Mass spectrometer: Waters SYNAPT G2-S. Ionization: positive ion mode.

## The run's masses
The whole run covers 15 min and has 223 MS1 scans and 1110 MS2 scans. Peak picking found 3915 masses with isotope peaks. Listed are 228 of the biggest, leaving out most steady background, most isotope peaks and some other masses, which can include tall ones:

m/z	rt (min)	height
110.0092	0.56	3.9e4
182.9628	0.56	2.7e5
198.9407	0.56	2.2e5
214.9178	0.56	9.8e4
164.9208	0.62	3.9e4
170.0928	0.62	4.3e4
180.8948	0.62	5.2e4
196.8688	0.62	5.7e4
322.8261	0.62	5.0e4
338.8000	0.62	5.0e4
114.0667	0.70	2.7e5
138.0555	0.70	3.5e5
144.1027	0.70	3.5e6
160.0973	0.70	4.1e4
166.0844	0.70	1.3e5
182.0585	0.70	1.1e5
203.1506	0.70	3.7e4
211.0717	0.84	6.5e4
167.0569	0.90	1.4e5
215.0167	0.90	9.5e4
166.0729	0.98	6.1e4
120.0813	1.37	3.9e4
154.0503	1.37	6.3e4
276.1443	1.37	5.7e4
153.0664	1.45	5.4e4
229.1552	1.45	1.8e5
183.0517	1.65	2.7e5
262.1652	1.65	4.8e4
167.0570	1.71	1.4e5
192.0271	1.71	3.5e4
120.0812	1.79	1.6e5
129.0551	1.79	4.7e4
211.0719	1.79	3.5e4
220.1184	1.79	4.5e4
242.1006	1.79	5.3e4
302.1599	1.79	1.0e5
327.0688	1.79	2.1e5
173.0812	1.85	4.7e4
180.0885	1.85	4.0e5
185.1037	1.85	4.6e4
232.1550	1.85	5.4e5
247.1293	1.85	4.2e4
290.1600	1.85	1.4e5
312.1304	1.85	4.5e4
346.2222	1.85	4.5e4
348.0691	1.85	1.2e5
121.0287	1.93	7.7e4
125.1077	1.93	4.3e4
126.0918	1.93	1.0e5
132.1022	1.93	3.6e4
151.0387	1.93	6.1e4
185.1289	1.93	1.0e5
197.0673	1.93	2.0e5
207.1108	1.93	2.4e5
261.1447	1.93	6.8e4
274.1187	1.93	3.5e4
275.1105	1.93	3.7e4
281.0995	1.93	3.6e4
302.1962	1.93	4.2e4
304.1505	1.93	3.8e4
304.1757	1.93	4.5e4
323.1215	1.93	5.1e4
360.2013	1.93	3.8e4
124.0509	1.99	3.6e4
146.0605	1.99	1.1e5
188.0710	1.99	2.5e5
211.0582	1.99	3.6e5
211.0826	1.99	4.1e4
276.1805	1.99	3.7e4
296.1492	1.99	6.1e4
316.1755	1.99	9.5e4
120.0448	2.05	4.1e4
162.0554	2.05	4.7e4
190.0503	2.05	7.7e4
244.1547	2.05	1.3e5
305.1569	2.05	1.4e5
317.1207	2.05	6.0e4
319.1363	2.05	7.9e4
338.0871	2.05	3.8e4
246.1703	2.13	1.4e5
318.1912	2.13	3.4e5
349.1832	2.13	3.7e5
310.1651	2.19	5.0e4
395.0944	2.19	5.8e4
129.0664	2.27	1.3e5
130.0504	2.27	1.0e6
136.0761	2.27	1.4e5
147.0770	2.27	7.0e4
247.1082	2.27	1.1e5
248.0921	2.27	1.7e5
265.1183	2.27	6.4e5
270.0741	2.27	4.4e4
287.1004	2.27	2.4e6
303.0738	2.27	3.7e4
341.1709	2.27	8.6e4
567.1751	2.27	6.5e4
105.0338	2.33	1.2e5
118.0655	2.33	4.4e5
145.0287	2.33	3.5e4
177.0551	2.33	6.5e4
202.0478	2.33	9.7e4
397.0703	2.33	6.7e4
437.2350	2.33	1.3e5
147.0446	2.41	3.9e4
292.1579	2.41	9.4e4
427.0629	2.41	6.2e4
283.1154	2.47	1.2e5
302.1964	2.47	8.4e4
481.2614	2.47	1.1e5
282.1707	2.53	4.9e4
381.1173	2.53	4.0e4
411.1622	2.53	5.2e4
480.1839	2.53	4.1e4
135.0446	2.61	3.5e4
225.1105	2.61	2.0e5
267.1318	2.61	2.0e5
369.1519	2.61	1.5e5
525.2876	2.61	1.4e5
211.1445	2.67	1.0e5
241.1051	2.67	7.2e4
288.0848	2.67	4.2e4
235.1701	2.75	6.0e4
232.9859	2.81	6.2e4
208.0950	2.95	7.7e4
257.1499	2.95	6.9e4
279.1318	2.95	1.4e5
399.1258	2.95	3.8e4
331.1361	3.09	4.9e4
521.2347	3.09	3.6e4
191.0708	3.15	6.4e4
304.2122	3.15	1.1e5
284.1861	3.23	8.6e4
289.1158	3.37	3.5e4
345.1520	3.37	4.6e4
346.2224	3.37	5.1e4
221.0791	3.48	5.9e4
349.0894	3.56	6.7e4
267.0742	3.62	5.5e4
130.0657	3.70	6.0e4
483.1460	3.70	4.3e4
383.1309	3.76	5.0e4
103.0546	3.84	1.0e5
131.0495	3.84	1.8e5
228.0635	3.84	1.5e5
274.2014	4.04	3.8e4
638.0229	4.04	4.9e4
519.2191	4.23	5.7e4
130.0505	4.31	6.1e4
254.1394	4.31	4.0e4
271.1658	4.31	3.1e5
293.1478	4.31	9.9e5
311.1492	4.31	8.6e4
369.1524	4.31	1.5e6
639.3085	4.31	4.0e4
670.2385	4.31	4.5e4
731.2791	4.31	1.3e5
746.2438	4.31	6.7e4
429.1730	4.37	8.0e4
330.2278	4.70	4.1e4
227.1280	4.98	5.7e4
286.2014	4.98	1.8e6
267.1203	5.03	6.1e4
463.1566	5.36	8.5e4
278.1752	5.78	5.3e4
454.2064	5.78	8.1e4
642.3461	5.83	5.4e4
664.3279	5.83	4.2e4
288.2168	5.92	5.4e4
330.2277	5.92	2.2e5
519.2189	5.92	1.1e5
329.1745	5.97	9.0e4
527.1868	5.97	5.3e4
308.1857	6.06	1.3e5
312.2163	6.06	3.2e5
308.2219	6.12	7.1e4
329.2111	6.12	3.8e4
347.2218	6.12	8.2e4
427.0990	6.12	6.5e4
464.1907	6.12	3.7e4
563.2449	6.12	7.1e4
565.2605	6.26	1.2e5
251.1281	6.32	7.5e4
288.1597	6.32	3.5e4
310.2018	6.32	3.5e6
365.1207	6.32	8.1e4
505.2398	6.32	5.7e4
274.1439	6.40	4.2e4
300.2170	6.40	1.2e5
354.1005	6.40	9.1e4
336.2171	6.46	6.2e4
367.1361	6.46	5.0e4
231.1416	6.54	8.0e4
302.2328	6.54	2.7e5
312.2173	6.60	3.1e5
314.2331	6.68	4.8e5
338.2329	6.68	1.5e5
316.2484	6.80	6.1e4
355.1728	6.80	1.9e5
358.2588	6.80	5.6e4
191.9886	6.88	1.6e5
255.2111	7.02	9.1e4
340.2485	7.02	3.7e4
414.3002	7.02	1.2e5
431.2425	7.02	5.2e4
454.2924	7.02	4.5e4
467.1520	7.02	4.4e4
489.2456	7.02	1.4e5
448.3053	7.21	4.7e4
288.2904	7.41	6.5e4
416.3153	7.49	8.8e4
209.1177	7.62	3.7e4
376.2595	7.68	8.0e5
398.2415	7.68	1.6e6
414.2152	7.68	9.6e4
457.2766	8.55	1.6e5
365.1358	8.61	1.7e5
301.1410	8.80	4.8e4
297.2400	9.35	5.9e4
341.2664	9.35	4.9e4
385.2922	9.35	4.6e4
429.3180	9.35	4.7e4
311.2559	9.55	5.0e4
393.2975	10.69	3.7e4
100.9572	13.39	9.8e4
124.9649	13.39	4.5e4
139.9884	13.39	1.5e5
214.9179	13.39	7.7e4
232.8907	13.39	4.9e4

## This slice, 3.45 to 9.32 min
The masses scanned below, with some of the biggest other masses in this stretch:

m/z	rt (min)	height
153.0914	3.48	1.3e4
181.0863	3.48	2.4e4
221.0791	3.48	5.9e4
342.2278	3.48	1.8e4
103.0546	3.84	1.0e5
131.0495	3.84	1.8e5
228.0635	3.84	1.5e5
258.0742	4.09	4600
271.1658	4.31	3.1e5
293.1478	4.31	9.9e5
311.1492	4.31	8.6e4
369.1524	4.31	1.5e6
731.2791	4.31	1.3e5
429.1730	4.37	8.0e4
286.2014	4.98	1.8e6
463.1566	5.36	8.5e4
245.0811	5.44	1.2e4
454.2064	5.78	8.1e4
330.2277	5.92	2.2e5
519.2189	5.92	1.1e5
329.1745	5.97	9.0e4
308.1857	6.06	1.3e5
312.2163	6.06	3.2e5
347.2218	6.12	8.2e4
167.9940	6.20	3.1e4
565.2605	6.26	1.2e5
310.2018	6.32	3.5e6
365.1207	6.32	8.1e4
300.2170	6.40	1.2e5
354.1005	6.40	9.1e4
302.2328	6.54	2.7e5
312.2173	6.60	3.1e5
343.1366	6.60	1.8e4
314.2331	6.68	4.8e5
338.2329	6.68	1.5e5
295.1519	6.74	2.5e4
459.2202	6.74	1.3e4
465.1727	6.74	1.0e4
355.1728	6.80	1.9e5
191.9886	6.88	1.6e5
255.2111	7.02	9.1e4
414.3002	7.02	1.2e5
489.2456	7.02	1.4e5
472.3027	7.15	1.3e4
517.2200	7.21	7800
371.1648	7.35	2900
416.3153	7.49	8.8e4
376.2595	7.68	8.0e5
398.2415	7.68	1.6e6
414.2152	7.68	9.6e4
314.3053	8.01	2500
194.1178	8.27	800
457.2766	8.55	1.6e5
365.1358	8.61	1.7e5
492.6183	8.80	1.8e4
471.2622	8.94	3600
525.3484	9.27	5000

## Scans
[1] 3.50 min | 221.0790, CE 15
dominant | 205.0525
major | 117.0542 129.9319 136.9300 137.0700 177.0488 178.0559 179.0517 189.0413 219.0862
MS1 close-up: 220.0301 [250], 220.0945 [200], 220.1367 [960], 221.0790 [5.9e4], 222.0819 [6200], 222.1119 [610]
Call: Fragments with one fitting formula: 117.0542 C5H9O3+. No formula scored well. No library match.

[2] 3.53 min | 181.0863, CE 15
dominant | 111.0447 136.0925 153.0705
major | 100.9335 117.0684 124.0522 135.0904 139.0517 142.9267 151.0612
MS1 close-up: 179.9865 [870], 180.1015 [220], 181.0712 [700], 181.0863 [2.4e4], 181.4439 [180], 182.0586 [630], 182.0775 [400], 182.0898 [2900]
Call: Tentative composition C10H13O3+. Much of the strong signal is not assigned to this ion.

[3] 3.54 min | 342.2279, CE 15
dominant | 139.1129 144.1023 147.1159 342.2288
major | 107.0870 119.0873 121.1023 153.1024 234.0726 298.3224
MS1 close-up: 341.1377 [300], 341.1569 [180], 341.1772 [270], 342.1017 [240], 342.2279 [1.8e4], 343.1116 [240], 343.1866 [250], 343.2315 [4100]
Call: Tentative composition C18H32NO5+. A better scan would help confirm this. Much of the strong signal is not assigned to this ion.

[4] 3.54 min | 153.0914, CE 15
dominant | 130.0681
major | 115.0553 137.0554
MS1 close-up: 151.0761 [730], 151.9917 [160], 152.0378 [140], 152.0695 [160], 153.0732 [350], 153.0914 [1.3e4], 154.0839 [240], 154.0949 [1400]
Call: Ion formula C9H13O2+; adduct and structure open. A better scan would help confirm this.

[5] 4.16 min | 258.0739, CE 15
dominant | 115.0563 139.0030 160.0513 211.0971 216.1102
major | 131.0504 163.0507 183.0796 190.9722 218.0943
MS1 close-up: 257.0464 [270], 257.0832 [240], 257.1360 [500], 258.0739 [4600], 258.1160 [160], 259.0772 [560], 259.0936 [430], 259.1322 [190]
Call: No formula scored well. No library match.

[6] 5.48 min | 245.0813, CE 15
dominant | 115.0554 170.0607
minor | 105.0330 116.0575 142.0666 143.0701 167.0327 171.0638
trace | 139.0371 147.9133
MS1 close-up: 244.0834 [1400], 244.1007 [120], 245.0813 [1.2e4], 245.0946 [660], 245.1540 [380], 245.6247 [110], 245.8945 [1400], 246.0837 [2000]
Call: Tentative composition C14H13O4+. A better scan would help confirm this. Much of the strong signal is not assigned to this ion.

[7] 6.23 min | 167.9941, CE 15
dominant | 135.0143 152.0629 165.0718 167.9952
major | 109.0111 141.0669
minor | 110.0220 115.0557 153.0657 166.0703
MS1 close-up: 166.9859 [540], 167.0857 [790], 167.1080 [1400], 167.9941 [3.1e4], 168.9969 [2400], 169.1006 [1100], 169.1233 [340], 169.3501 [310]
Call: Tentative composition C7H6NS2+. Much of the strong signal is not assigned to this ion.

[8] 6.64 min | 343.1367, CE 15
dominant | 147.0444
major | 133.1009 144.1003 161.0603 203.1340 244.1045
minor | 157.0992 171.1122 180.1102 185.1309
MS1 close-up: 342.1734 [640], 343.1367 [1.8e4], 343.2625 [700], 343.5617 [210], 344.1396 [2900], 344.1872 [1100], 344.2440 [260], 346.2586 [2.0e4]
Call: No formula scored well. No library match.

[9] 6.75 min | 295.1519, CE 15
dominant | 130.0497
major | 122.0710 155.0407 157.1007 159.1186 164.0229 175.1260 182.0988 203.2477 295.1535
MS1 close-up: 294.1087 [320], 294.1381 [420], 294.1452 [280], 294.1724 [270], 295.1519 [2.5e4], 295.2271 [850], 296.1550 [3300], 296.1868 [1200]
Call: No formula scored well. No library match.

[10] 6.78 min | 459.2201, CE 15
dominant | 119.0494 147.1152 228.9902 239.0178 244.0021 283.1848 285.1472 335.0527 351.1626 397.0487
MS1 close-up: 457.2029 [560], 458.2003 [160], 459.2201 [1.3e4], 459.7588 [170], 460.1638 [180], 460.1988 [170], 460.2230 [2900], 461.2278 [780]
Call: Ion formula C20H36NaO10+; adduct and structure open. A better scan would help confirm this. Much of the strong signal is not assigned to this ion.

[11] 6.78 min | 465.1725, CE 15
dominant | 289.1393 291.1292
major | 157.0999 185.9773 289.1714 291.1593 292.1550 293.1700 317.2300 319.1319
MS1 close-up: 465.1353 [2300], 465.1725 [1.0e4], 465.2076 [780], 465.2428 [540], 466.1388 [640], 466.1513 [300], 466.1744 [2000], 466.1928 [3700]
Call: Losses from the precursor: C6H8O6 to 289.1393. No formula scored well. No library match.

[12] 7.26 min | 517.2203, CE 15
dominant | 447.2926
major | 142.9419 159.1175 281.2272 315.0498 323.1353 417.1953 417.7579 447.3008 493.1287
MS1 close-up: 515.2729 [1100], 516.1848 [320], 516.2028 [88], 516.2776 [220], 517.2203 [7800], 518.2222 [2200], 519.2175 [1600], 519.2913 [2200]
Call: Fragments with one fitting formula: 159.1175 C12H15+. No formula scored well. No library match.

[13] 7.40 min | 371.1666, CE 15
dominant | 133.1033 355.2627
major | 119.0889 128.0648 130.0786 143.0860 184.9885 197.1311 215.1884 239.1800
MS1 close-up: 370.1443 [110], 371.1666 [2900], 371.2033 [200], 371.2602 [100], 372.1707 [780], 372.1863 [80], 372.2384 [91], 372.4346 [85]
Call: Fragments with one fitting formula: 143.0860 C11H11+. No formula scored well. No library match.

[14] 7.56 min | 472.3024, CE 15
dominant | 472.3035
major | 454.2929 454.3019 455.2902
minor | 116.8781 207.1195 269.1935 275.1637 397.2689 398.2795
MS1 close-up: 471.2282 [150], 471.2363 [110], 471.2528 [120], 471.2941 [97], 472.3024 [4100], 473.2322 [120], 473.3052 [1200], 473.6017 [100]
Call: Tentative composition C26H43NNaO5+. The call may need more than this one scan.

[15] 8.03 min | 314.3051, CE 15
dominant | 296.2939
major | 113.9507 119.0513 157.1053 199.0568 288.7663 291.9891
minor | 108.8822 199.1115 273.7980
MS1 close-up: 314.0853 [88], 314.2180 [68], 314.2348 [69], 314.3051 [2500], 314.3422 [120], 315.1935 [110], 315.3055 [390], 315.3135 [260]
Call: Tentative composition C19H40NO2+. Much of the strong signal is not assigned to this ion.

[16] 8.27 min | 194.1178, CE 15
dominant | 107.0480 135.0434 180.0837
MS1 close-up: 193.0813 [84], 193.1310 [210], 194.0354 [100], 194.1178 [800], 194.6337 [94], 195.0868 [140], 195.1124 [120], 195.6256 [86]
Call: Ion formula C11H16NO2+; adduct and structure open. (p = 0.97) The spectrum may be mixed.
Annotated peaks:
- 135.0434: C8H7O2+ (C3H9N lost)
- 107.0480: C7H7O+ (C4H9NO lost)

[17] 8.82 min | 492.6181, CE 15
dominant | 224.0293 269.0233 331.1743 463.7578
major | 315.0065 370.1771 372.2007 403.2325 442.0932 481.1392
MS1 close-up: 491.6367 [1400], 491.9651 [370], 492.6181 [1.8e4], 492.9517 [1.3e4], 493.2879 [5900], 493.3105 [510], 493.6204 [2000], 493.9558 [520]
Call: No formula scored well. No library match. The spectrum may be mixed.

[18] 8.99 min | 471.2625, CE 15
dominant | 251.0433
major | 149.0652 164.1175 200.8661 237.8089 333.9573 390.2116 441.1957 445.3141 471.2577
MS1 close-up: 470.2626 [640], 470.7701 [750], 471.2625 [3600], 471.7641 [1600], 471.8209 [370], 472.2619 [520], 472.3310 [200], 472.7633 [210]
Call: No formula scored well. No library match. The spectrum may be mixed.

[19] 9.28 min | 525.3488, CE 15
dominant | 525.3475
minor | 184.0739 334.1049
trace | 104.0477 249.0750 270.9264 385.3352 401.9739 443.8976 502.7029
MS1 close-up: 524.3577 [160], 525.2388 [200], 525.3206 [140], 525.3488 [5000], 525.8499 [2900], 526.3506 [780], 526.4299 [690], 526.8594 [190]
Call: No formula scored well. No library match.

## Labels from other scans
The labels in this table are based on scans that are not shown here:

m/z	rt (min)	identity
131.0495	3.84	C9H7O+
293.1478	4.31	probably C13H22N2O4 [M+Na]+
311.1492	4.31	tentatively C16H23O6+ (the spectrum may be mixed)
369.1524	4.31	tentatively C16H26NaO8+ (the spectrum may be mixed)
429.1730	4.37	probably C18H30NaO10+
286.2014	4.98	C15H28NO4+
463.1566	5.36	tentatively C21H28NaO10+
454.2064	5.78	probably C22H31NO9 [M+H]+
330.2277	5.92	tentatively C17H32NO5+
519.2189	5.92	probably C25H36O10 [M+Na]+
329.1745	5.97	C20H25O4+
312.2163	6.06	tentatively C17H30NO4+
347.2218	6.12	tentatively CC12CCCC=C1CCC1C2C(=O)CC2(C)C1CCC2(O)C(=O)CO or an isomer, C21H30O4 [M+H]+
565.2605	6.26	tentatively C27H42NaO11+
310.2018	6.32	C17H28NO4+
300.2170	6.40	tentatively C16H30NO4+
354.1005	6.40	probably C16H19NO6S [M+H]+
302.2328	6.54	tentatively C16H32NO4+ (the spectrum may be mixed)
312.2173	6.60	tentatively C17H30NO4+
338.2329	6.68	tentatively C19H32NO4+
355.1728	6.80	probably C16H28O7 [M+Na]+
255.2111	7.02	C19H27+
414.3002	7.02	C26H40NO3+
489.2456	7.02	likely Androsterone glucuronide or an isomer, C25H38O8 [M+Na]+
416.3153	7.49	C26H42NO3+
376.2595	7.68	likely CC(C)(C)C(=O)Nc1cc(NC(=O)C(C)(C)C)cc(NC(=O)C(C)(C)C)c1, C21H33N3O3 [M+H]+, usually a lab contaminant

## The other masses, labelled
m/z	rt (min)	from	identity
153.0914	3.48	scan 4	probably C9H13O2+
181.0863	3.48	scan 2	tentatively C10H13O3+ (the spectrum may be mixed)
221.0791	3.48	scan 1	unassigned
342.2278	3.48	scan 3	tentatively C18H32NO5+ (the spectrum may be mixed)
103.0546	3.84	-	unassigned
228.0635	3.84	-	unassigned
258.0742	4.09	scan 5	unassigned
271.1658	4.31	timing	probably [M+H]+ of the molecule that gives 293.1478 (C13H22N2O4)
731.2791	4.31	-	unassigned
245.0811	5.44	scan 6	tentatively C14H13O4+ (the spectrum may be mixed)
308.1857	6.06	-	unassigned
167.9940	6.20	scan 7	tentatively C7H6NS2+ (the spectrum may be mixed)
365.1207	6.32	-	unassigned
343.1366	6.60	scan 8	unassigned
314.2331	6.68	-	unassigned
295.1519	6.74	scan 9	unassigned
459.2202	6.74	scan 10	probably C20H36NaO10+ (the spectrum may be mixed)
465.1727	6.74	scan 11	unassigned
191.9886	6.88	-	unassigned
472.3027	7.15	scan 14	tentatively C26H43NNaO5+
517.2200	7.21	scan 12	unassigned
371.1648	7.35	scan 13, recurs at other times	unassigned (perhaps background, or a peak's tail)
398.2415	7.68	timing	probably [M+Na]+ of the molecule that gives 376.2595 (C21H33N3O3), usually a lab contaminant
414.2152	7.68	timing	probably [M+K]+ of the molecule that gives 376.2595 (C21H33N3O3), usually a lab contaminant
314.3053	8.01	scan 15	tentatively C19H40NO2+ (the spectrum may be mixed)
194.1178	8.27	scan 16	C11H16NO2+ (the spectrum may be mixed)
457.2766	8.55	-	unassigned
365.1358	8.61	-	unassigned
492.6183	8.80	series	likely an ethoxylated polymer, one of a series 44.026 Da apart in neutral mass
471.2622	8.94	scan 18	unassigned
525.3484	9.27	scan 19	unassigned

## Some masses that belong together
- At 4.31 min, 2 masses probably come from one molecule, C13H22N2O4: 293.1478 [M+Na]+ and 271.1658 [M+H]+.
- At 7.68 min, 3 masses probably come from one molecule, likely CC(C)(C)C(=O)Nc1cc(NC(=O)C(C)(C)C)cc(NC(=O)C(C)(C)C)c1 (C21H33N3O3), usually a lab contaminant: 376.2595 [M+H]+, 398.2415 [M+Na]+ and 414.2152 [M+K]+.